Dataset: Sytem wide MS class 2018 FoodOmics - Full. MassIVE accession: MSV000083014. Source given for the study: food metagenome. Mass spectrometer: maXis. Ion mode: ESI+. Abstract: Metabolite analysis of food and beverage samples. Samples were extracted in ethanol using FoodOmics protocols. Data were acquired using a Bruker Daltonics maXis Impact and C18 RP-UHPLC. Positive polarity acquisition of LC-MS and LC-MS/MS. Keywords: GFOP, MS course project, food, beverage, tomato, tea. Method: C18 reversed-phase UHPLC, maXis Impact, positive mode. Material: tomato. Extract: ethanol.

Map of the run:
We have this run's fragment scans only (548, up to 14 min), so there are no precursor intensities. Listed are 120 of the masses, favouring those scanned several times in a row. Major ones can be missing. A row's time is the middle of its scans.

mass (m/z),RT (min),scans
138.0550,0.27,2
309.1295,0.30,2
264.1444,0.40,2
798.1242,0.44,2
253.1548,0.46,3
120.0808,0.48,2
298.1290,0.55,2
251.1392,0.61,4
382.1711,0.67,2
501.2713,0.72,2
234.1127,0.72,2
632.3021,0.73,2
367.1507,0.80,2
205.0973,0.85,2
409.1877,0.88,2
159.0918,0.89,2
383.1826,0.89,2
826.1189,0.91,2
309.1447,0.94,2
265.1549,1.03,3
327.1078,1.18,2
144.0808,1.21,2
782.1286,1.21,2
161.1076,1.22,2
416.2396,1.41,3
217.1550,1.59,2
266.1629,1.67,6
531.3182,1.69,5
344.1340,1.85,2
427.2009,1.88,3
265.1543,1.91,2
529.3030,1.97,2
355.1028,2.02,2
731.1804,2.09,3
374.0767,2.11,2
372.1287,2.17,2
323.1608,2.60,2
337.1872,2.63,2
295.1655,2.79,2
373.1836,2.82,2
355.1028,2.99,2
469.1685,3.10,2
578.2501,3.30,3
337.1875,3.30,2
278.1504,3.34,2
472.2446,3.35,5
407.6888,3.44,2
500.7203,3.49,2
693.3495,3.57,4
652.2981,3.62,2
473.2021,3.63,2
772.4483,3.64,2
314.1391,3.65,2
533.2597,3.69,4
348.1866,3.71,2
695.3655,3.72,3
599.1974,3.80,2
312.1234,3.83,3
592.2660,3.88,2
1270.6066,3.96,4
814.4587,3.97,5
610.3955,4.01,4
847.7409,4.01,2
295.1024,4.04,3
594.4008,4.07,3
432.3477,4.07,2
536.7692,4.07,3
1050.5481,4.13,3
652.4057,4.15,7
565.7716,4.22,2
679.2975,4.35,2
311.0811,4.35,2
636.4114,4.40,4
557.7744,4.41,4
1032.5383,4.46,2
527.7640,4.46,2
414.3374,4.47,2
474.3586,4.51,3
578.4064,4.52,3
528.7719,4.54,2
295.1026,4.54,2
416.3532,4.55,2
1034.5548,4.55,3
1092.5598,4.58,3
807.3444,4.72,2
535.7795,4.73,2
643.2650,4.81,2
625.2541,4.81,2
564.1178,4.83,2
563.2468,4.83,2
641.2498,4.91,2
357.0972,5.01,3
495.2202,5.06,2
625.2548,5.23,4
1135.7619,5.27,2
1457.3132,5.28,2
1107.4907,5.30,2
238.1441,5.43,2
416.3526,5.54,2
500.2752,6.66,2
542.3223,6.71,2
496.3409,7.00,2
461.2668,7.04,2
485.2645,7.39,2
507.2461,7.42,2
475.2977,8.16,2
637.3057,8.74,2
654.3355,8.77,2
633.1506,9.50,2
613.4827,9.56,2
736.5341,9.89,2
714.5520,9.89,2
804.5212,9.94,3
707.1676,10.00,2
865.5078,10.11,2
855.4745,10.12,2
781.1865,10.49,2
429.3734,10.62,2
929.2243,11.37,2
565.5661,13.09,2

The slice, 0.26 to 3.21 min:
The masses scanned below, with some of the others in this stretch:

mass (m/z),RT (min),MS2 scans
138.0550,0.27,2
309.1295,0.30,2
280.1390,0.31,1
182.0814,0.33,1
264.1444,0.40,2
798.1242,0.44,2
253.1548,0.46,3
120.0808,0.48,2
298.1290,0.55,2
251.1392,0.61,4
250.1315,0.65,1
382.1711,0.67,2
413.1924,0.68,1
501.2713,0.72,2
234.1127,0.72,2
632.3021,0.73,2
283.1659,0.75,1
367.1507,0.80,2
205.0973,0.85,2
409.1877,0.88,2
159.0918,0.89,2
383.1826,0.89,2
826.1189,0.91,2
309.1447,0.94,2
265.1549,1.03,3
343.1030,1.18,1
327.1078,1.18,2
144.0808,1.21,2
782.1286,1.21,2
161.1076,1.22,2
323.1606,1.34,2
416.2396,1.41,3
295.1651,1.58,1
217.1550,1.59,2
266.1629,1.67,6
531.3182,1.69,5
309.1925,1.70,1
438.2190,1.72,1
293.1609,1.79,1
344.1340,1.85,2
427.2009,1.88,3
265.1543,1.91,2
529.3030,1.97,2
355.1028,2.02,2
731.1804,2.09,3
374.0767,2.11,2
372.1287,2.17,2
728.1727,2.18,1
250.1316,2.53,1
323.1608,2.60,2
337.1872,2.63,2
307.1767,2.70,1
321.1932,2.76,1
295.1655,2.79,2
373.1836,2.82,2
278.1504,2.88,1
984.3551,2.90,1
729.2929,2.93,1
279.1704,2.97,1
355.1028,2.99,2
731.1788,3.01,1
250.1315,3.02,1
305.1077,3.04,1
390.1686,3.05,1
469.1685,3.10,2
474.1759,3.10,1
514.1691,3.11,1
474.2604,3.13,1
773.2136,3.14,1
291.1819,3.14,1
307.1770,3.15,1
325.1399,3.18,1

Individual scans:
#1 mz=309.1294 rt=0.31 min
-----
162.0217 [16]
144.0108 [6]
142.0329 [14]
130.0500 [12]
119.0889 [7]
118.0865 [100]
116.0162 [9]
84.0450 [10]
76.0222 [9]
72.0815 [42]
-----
Likely formula C11H20N2O8 ([M+H]+, ion C11H21N2O8+). Estimated probability 0.90. Class: Carboxylic acids and derivatives. A better scan would help confirm this.
Peak assignments: 72.0815 = C4H10N+ | 84.0450 = C4H6NO+ | 118.0865 = C5H12NO2+ | 130.0500 = C5H8NO3+
Structure candidates for C11H20N2O8 [M+H]+, most likely first: NC(=O)CCC(NCC(=O)C(O)C(O)C(O)CO)C(=O)O 41% | NC(=O)CCC(NC(C=O)C(O)C(O)C(O)CO)C(=O)O (in silico) 3% | not listed 56%

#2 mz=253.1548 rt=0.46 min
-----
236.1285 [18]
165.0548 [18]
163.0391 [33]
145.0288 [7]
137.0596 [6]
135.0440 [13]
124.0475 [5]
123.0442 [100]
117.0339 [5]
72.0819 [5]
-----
[M+H]+ of C13H20N2O3, probably N-(4-aminobutyl)-3-(3,4-dihydroxyphenyl)propanimidic acid, NCCCCNC(=O)CCc1ccc(O)c(O)c1. Estimated probability 0.72.
Peak assignments: 117.0339 = C8H5O+ | 123.0442 = C7H7O2+ | 135.0440 = C8H7O2+ | 137.0596 = C8H9O2+ | 165.0548 = C9H9O3+ | 236.1285 = C13H18NO3+
Structure candidates for C13H20N2O3 [M+H]+, most likely first: N-(4-aminobutyl)-3-(3,4-dihydroxyphenyl)propanimidic acid, NCCCCNC(=O)CCc1ccc(O)c(O)c1 72% | not listed 28%

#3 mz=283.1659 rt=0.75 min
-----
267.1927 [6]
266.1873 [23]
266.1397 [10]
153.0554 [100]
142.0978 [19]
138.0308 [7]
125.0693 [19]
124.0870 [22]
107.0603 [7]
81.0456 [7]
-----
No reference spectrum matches. Formula: undetermined. Precursor loses NH3 to 266.1397. Fragments with one fitting formula: 124.0870 C6H10N3+, 107.0603 C6H7N2+.

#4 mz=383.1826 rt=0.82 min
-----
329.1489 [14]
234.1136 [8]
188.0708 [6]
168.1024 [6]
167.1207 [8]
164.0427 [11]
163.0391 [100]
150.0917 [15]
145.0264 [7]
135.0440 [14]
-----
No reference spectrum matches. Formula: undetermined. Fragments with one fitting formula: 168.1024 C9H14NO2+, 150.0917 C9H12NO+.

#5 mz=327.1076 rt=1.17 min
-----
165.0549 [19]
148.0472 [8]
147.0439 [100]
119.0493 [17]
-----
Likely Coumaroyl Hexoside, O=C(C=Cc1ccc(O)cc1)OC1OC(CO)C(O)C(O)C1O or a close isomer (C15H18O8, [M+H]+). Estimated probability 0.80.
Peak assignments: 119.0493 = C8H7O+ | 147.0439 = C9H7O2+ | 165.0549 = C9H9O3+
Structure candidates for C15H18O8 [M+H]+, most likely first: Coumaroyl Hexoside, O=C(C=Cc1ccc(O)cc1)OC1OC(CO)C(O)C(O)C1O 29% | O=C(O)C=Cc1ccc(OC2OC(CO)C(O)C(O)C2O)cc1 7% | O=C(C=Cc1ccccc1O)OC1OC(CO)C(O)C(O)C1O 4% | O=C(C=Cc1ccc(O)cc1)OCC1OC(O)C(O)C(O)C1O 3% | O=c1ccc2c(o1)CC(OC1OC(CO)C(O)C(O)C1O)C=C2 3% | not listed 54%

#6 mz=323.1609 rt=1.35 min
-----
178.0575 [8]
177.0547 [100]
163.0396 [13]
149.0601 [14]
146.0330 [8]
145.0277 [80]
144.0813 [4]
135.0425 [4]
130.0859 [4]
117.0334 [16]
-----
Likely formula C16H22N2O5 ([M+H]+, ion C16H23N2O5+). Estimated probability 0.79.
Peak assignments: 117.0334 = C8H5O+ | 144.0813 = C10H10N+ | 145.0277 = C9H5O2+ | 149.0601 = C9H9O2+ | 163.0396 = C9H7O3+ | 177.0547 = C10H9O3+

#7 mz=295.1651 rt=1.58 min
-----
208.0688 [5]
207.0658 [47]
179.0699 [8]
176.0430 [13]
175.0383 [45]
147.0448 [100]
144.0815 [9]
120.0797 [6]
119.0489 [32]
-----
[M+H]+ of C15H22N2O4; a weak lead is Sinapoylputrescine, COc1cc(C=CC(=O)NCCCCN)cc(OC)c1O or something close to it. Estimated probability 0.52.
Peak assignments: 119.0489 = C8H7O+ | 144.0815 = C10H10N+ | 147.0448 = C9H7O2+ | 179.0699 = C10H11O3+ | 207.0658 = C11H11O4+
Structure candidates for C15H22N2O4 [M+H]+, most likely first: Sinapoylputrescine, COc1cc(C=CC(=O)NCCCCN)cc(OC)c1O 45% | not listed 55%

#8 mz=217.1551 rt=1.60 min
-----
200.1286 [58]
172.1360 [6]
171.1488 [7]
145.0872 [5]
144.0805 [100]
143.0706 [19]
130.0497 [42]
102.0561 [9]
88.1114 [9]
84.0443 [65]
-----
Likely formula C10H20N2O3 ([M+H]+, ion C10H21N2O3+). Estimated probability 0.97.
Peak assignments: 84.0443 = C4H6NO+ | 88.1114 = C5H14N+ | 130.0497 = C5H8NO3+ | 143.0706 = C7H11O3+ | 171.1488 = C9H19N2O+ | 200.1286 = C10H18NO3+
Structure candidates for C10H20N2O3 [M+H]+, most likely first: 2-amino-5-oxo-5-(pentylamino)pentanoic acid, CCCCCNC(=O)CCC(N)C(=O)O 18% | 2-amino-5-(2-methylbutylamino)-5-oxopentanoic acid, CCC(C)CNC(=O)CCC(N)C(=O)O (in silico) 7% | CC(C)CCNC(=O)CCC(N)C(=O)O (in silico) 5% | not listed 70%

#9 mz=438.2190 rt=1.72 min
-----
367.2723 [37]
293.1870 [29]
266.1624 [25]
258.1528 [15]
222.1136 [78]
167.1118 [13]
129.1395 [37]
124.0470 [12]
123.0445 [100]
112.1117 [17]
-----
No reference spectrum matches. Formula: undetermined. Fragments with one fitting formula: 123.0445 C7H7O2+, 112.1117 C7H14N+.

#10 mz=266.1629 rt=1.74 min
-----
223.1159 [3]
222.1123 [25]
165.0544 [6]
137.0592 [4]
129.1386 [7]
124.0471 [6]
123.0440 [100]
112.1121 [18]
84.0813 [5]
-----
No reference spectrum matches. Formula: undetermined. Fragments with one fitting formula: 129.1386 C7H17N2+, 112.1121 C7H14N+.

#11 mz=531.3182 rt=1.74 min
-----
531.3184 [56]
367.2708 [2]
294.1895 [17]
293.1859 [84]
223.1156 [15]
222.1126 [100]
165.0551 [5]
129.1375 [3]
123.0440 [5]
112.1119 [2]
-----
[M+H]+ of C28H42N4O6, probably Kukoamine A, O=C(CCc1ccc(O)c(O)c1)NCCCNCCCCNCCCNC(=O)CCc1ccc(O)c(O)c1. Estimated probability 0.80.
Peak assignments: 123.0440 = C7H7O2+ | 165.0551 = C9H9O3+ | 222.1126 = C12H16NO3+ | 293.1859 = C16H25N2O3+ | 531.3184 = precursor
Structure candidates for C28H42N4O6 [M+H]+, most likely first: Kukoamine A, O=C(CCc1ccc(O)c(O)c1)NCCCNCCCCNCCCNC(=O)CCc1ccc(O)c(O)c1 80% | Kukoamine B, NCCCN(CCCCNCCCNC(=O)CCc1ccc(O)c(O)c1)C(=O)CCc1ccc(O)c(O)c1 14% | not listed 6%

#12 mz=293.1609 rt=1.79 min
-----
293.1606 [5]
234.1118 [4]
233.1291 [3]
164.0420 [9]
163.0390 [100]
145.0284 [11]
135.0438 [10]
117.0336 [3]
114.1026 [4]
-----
[M+H]+ of C14H20N4O3; best candidate, uncertain: Caffeoylagmatine, NC(N)=NCCCCNC(=O)C=Cc1ccc(O)c(O)c1. Estimated probability 0.54. Class: Cinnamic acids and derivatives.
Peak assignments: 135.0438 = C8H7O2+ | 145.0284 = C9H5O2+ | 163.0390 = C9H7O3+ | 293.1606 = precursor
Structure candidates for C14H20N4O3 [M+H]+, most likely first: Caffeoylagmatine, NC(N)=NCCCCNC(=O)C=Cc1ccc(O)c(O)c1 54% | NCCCCN=C(N)NC(=O)C=Cc1ccc(O)c(O)c1 4% | not listed 42%

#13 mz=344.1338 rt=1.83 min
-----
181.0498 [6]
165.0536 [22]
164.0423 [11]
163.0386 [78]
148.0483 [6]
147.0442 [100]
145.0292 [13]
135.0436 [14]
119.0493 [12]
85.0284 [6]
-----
Likely formula C15H18O8 ([M+NH4]+, ion C15H22NO8+). Estimated probability 0.90.
Peak assignments: 85.0284 = C4H5O2+ | 119.0493 = C8H7O+ | 135.0436 = C8H7O2+ | 145.0292 = C9H5O2+ | 147.0442 = C9H7O2+ | 163.0386 = C9H7O3+ | 181.0498 = C9H9O4+

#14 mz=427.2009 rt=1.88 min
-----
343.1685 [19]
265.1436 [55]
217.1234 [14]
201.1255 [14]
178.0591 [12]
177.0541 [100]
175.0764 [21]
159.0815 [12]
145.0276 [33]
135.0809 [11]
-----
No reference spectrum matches. Formula: undetermined. Fragments with one fitting formula: 135.0809 C9H11O+.

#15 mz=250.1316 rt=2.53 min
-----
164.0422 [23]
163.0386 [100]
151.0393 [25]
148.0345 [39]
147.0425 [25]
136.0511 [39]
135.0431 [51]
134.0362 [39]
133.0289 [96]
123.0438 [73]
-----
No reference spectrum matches. Formula: undetermined.

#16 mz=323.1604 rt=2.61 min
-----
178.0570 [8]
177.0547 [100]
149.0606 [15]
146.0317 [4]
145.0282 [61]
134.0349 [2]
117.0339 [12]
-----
Likely formula C16H22N2O5 ([M+H]+, ion C16H23N2O5+). Estimated probability 1.00. Class: Cinnamic acids and derivatives.
Peak assignments: 117.0339 = C8H5O+ | 145.0282 = C9H5O2+ | 149.0606 = C9H9O2+ | 177.0547 = C10H9O3+
Structure candidates for C16H22N2O5 [M+H]+, most likely first: Feruloyl lysine, COc1cc(C=CC(=O)NCCCCC(N)C(=O)O)ccc1O (in silico) 12% | COc1cc(C=CC(=O)NC(CCCCN)C(=O)O)ccc1O (in silico) 3% | not listed 85%

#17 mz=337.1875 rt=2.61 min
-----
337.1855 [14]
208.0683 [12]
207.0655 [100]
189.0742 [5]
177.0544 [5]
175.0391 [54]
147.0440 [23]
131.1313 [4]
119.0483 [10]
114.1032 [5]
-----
[M+H]+ of C16H24N4O4: Sinapoylagmatine, COc1cc(C=CC(=O)NCCCCN=C(N)N)cc(OC)c1O, or an isomer much like it. Estimated probability 0.93. Class: Cinnamic acids and derivatives.
Peak assignments: 114.1032 = C5H12N3+ | 119.0483 = C8H7O+ | 147.0440 = C9H7O2+ | 175.0391 = C10H7O3+ | 177.0544 = C10H9O3+ | 207.0655 = C11H11O4+ | 337.1855 = precursor
Structure candidates for C16H24N4O4 [M+H]+, most likely first: Sinapoylagmatine, COc1cc(C=CC(=O)NCCCCN=C(N)N)cc(OC)c1O 33% | not listed 67%

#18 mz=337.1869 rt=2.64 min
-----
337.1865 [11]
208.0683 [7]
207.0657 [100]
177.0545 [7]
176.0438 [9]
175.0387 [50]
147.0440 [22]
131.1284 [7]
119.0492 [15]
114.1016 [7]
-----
[M+H]+ of C16H24N4O4: Sinapoylagmatine, COc1cc(C=CC(=O)NCCCCN=C(N)N)cc(OC)c1O, or an isomer much like it. Estimated probability 0.93. Class: Cinnamic acids and derivatives.
Peak assignments: 119.0492 = C8H7O+ | 131.1284 = C5H15N4+ | 147.0440 = C9H7O2+ | 175.0387 = C10H7O3+ | 177.0545 = C10H9O3+ | 207.0657 = C11H11O4+ | 337.1865 = precursor
Structure candidates for C16H24N4O4 [M+H]+, most likely first: Sinapoylagmatine, COc1cc(C=CC(=O)NCCCCN=C(N)N)cc(OC)c1O 33% | not listed 67%

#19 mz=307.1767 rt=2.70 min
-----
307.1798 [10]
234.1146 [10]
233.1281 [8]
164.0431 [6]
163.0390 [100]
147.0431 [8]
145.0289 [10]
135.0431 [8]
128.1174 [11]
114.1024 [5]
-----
Likely formula C15H22N4O3 ([M+H]+, ion C15H23N4O3+). Estimated probability 0.93.
Peak assignments: 114.1024 = C5H12N3+ | 128.1174 = C6H14N3+ | 145.0289 = C9H5O2+ | 163.0390 = C9H7O3+ | 233.1281 = C13H17N2O2+ | 307.1798 = precursor
Structure candidates for C15H22N4O3 [M+H]+, most likely first: CNC(=N)NCCCCNC(=O)C=Cc1ccc(O)c(O)c1 (in silico) 12% | CN(CCCCNC(=O)C=Cc1ccc(O)c(O)c1)C(=N)N (in silico) 5% | not listed 83%

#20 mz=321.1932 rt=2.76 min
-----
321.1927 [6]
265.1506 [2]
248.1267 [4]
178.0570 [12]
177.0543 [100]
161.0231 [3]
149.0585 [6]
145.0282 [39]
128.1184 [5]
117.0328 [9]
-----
Likely formula C16H24N4O3 ([M+H]+, ion C16H25N4O3+). Estimated probability 0.98.
Peak assignments: 117.0328 = C8H5O+ | 128.1184 = C6H14N3+ | 145.0282 = C9H5O2+ | 177.0543 = C10H9O3+ | 321.1927 = precursor
Structure candidates for C16H24N4O3 [M+H]+, most likely first: CN=C(N)NCCCCNC(=O)C=Cc1ccc(O)c(OC)c1 (in silico) 20% | not listed 80%

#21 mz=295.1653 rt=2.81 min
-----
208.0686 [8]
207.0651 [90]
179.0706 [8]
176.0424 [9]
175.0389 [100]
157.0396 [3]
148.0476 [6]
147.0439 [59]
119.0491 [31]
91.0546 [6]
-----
Composition C15H23N2O4+; not identified further. Estimated probability 0.99.
Peak assignments: 91.0546 = C7H7+ | 119.0491 = C8H7O+ | 147.0439 = C9H7O2+ | 179.0706 = C10H11O3+ | 207.0651 = C11H11O4+

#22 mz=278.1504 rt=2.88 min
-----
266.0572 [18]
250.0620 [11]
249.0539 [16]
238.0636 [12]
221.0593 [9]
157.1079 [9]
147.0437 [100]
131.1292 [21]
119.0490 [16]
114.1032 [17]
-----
Likely formula C14H19N3O3 ([M+H]+, ion C14H20N3O3+). Estimated probability 0.94.
Peak assignments: 114.1032 = C5H12N3+ | 119.0490 = C8H7O+ | 147.0437 = C9H7O2+

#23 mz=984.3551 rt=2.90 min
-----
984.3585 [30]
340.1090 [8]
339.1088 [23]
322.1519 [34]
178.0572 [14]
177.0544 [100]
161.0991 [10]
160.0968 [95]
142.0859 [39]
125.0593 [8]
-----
Best ion formula, uncertain: C41H62NO26+. Estimated probability 0.57.
Peak assignments: 125.0593 = C7H9O2+ | 142.0859 = C7H12NO2+ | 160.0968 = C7H14NO3+ | 177.0544 = C10H9O3+ | 339.1088 = C16H19O8+ | 984.3585 = precursor

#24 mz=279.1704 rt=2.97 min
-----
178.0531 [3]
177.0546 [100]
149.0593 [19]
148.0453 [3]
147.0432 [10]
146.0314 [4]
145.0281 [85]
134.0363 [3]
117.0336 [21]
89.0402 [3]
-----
[M+H]+ of C15H22N2O3, probably Feruloylcadaverine, COc1cc(C=CC(=O)NCCCCCN)ccc1O. Estimated probability 0.72.
Peak assignments: 117.0336 = C8H5O+ | 145.0281 = C9H5O2+ | 147.0432 = C9H7O2+ coumaroyl acylium | 149.0593 = C9H9O2+ | 177.0546 = C10H9O3+ feruloyl acylium
Structure candidates for C15H22N2O3 [M+H]+, most likely first: Feruloylcadaverine, COc1cc(C=CC(=O)NCCCCCN)ccc1O 72% | not listed 28%

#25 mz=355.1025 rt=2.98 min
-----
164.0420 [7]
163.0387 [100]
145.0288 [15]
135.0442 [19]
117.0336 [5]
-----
Neutral formula C16H18O9 ([M+H]+); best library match Chlorogenic Acid, SMILES O=C(C=Cc1ccc(O)c(O)c1)OC1CC(O)(C(=O)O)CC(O)C1O. Alternative with the same formula: Cryptochlorogenic acid (O=C(C=Cc1ccc(O)c(O)c1)OC1C(O)CC(O)(C(=O)O)CC1O).
Peak assignments: 117.0336 = C8H5O+ | 135.0442 = C8H7O2+ | 145.0288 = C9H5O2+ | 163.0387 = C9H7O3+

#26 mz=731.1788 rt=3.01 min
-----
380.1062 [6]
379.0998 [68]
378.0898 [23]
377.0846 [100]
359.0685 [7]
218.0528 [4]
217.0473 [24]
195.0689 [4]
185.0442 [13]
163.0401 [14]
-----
Appears at about the same time as scan 25, and the two masses fit one molecule, C16H18O9, as [M+H]+ there and [2M+Na]+ here. The ion is then C32H36NaO18+.
Peak assignments: 185.0442 = C8H9O5+ | 217.0473 = C10H10NaO4+ | 377.0846 = C16H18NaO9+ | 379.0998 = C16H20NaO9+

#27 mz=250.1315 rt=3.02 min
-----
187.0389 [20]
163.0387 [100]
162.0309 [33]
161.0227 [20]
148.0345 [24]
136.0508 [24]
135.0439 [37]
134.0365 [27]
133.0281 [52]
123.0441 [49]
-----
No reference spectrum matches. Formula: undetermined.

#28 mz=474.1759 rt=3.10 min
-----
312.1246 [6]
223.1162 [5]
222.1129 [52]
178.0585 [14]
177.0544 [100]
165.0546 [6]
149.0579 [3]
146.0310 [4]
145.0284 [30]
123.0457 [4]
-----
Likely formula C24H27NO9 ([M+H]+, ion C24H28NO9+). Estimated probability 0.76.
Peak assignments: 145.0284 = C9H5O2+ | 165.0546 = C9H9O3+ | 177.0544 = C10H9O3+ | 222.1129 = C12H16NO3+

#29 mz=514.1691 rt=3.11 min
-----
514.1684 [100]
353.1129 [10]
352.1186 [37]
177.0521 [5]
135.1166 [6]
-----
Best ion formula, uncertain: C24H29NNaO10+. Estimated probability 0.60.
Peak assignments: 135.1166 = C10H15+ | 177.0521 = C8H10NaO3+ | 352.1186 = C20H18NO5+ | 514.1684 = precursor

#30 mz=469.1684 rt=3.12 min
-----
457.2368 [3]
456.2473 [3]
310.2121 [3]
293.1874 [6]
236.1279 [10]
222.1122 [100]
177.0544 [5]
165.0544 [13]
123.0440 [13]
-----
Composition C20H30NaO11+; not identified further. This ion alone may not settle the call. Much of the strong signal is not assigned to this ion.

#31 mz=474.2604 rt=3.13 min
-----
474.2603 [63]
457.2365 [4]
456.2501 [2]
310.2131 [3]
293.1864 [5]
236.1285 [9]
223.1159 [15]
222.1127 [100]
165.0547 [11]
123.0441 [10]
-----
[M+H]+ of C25H35N3O6, probably Di-dihydrocaffeoyl spermidine, O=C(CCc1ccc(O)c(O)c1)NCCCCNCCCNC(=O)CCc1ccc(O)c(O)c1. Estimated probability 0.80. Class: Phenols.
Peak assignments: 123.0441 = C7H7O2+ | 165.0547 = C9H9O3+ | 222.1127 = C12H16NO3+ | 236.1285 = C13H18NO3+ | 293.1864 = C16H25N2O3+ | 474.2603 = precursor
Structure candidates for C25H35N3O6 [M+H]+, most likely first: Di-dihydrocaffeoyl spermidine, O=C(CCc1ccc(O)c(O)c1)NCCCCNCCCNC(=O)CCc1ccc(O)c(O)c1 80% | NCCCCN(CCCNC(=O)CCc1ccc(O)c(O)c1)C(=O)CCc1ccc(O)c(O)c1 6% | NCCCNCCCCN(C(=O)CCc1ccc(O)c(O)c1)C(=O)CCc1ccc(O)c(O)c1 3% | NCCCN(CCCCNC(=O)CCc1ccc(O)c(O)c1)C(=O)CCc1ccc(O)c(O)c1 3% | not listed 8%

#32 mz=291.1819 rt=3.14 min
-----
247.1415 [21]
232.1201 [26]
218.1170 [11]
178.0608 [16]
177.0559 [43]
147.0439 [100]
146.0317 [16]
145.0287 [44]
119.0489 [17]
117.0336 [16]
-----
Best ion formula, uncertain: C15H23N4O2+. Estimated probability 0.57.
Peak assignments: 117.0336 = C8H5O+ | 119.0489 = C8H7O+ | 145.0287 = C9H5O2+ | 147.0439 = C9H7O2+ | 218.1170 = C13H16NO2+ | 232.1201 = C13H16N2O2+•
Structure candidates for C15H22N4O2 [M+H]+, most likely first: N=C(N)NCCCCCNC(=O)C=Cc1ccc(O)cc1 (in silico) 11% | not listed 89%

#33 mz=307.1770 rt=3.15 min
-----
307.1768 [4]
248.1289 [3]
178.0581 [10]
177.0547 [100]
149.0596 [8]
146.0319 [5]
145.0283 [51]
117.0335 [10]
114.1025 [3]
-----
[M+H]+, C15H22N4O3, COc1cc(C=CC(=O)NCCCCN=C(N)N)ccc1O, Feruloyl agmatine [level 2].
Peak assignments: 114.1025 = C5H12N3+ | 117.0335 = C8H5O+ | 145.0283 = C9H5O2+ | 149.0596 = C9H9O2+ | 177.0547 = C10H9O3+ feruloyl acylium | 248.1289 = C14H18NO3+ | 307.1768 = precursor

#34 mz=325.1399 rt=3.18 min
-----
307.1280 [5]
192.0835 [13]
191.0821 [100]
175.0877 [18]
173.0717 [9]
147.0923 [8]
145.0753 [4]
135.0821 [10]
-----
[M+H]+ of C15H20N2O6, probably Quinoxalinedione + 2Methyl +, Cc1cc2[nH]c(=O)c(=O)n(CC(O)C(O)C(O)CO)c2cc1C. Estimated probability 0.79.
Peak assignments: 145.0753 = C9H9N2+ | 147.0923 = C9H11N2+ | 173.0717 = C10H9N2O+ | 191.0821 = C10H11N2O2+ | 307.1280 = C15H19N2O5+
Structure candidates for C15H20N2O6 [M+H]+, most likely first: Quinoxalinedione + 2Methyl +, Cc1cc2[nH]c(=O)c(=O)n(CC(O)C(O)C(O)CO)c2cc1C 79% | Cc1cc2[nH]c(=O)c(=O)[nH]c2c(CC(O)C(O)C(O)CO)c1C 5% | not listed 16%

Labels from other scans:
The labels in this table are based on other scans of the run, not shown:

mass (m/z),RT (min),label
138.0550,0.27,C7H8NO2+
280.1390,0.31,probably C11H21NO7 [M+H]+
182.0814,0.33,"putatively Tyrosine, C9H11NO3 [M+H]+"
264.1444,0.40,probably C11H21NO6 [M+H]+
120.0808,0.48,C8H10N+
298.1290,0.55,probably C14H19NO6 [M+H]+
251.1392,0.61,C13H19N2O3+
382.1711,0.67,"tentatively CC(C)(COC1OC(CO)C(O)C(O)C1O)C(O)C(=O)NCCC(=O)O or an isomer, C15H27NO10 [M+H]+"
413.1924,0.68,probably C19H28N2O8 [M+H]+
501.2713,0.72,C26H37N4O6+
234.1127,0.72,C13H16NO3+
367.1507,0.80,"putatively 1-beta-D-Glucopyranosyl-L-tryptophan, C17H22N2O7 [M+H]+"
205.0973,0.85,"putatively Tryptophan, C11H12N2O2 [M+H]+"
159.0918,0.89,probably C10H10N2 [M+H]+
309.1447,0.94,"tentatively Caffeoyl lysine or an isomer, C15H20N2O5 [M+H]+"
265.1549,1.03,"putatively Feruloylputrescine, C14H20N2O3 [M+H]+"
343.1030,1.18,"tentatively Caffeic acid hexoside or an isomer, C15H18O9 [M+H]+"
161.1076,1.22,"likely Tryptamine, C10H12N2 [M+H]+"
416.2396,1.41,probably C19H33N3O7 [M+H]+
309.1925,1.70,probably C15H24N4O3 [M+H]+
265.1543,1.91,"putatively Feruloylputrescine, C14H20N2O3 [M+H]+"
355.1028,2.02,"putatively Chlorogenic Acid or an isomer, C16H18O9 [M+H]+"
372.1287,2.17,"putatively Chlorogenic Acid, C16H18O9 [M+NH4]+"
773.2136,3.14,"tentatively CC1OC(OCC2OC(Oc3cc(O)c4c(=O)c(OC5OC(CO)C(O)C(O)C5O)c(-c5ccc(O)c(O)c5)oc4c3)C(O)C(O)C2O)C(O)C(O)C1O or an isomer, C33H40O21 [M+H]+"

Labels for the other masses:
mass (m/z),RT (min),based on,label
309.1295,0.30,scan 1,probably C11H20N2O8 [M+H]+
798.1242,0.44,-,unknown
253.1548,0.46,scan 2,"likely N-(4-aminobutyl)-3-(3,4-dihydroxyphenyl)propanimidic acid, C13H20N2O3 [M+H]+"
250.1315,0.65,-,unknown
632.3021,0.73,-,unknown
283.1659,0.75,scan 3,unknown
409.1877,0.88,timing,probably [2M+H]+ of the molecule that gives 205.0973 (putatively Tryptophan)
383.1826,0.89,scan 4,unknown
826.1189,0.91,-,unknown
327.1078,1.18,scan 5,"likely Coumaroyl Hexoside or an isomer, C15H18O8 [M+H]+"
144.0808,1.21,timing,probably [M+H-NH3]+ of the molecule that gives 161.1076 (likely Tryptamine)
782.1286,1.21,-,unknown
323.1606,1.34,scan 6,probably C16H22N2O5 [M+H]+
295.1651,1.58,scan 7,"tentatively Sinapoylputrescine or an isomer, C15H22N2O4 [M+H]+"
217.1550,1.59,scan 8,probably C10H20N2O3 [M+H]+
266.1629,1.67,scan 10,unknown
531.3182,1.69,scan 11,"likely Kukoamine A, C28H42N4O6 [M+H]+"
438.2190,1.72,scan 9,unknown
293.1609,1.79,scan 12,"tentatively Caffeoylagmatine, C14H20N4O3 [M+H]+"
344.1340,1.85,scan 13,probably C15H18O8 [M+NH4]+
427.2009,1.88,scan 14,unknown
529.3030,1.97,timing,probably [2M+H]+ of the molecule that gives 265.1543 (putatively Feruloylputrescine)
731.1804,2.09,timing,probably [2M+Na]+ of the molecule that gives 355.1028 (putatively Chlorogenic Acid or an isomer)
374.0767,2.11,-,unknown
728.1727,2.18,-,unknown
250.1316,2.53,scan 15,unknown
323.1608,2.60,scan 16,probably C16H22N2O5 [M+H]+
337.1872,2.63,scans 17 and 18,"Sinapoylagmatine or an isomer, C16H24N4O4 [M+H]+"
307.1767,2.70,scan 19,probably C15H22N4O3 [M+H]+
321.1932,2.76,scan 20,probably C16H24N4O3 [M+H]+
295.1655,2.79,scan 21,C15H23N2O4+
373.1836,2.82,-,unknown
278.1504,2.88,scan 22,probably C14H19N3O3 [M+H]+
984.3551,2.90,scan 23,tentatively C41H62NO26+
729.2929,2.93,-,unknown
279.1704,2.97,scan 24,"likely Feruloylcadaverine, C15H22N2O3 [M+H]+"
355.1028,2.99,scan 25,"putatively Chlorogenic Acid or an isomer, C16H18O9 [M+H]+"
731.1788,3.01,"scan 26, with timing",probably [2M+Na]+ of the molecule that gives 355.1028 (putatively Chlorogenic Acid or an isomer)
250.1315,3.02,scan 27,unknown
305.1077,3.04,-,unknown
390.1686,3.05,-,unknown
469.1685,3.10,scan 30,probably C20H30NaO11+ (the spectrum may be mixed)
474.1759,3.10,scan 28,probably C24H27NO9 [M+H]+
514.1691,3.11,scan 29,tentatively C24H29NNaO10+
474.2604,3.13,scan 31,"likely Di-dihydrocaffeoyl spermidine, C25H35N3O6 [M+H]+"
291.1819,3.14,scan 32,tentatively C15H23N4O2+
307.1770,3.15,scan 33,"putatively Feruloyl agmatine, C15H22N4O3 [M+H]+"
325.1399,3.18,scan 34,"likely Quinoxalinedione + 2Methyl +, C15H20N2O6 [M+H]+"

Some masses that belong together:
- At 0.85 min, 2 masses probably come from one molecule, putatively Tryptophan (C11H12N2O2): 205.0973 [M+H]+ and 409.1877 [2M+H]+.
- At 1.22 min, 2 masses probably come from one molecule, likely Tryptamine (C10H12N2): 161.1076 [M+H]+ and 144.0808 [M+H-NH3]+.
- At 1.91 min, 2 masses probably come from one molecule, putatively Feruloylputrescine (C14H20N2O3): 265.1543 [M+H]+ and 529.3030 [2M+H]+.
- At 2.02 min, 2 masses probably come from one molecule, putatively Chlorogenic Acid or an isomer (C16H18O9): 355.1028 [M+H]+ and 731.1804 [2M+Na]+.
- At 2.99 min, 2 masses probably come from one molecule, putatively Chlorogenic Acid or an isomer (C16H18O9): 355.1028 [M+H]+ and 731.1788 [2M+Na]+.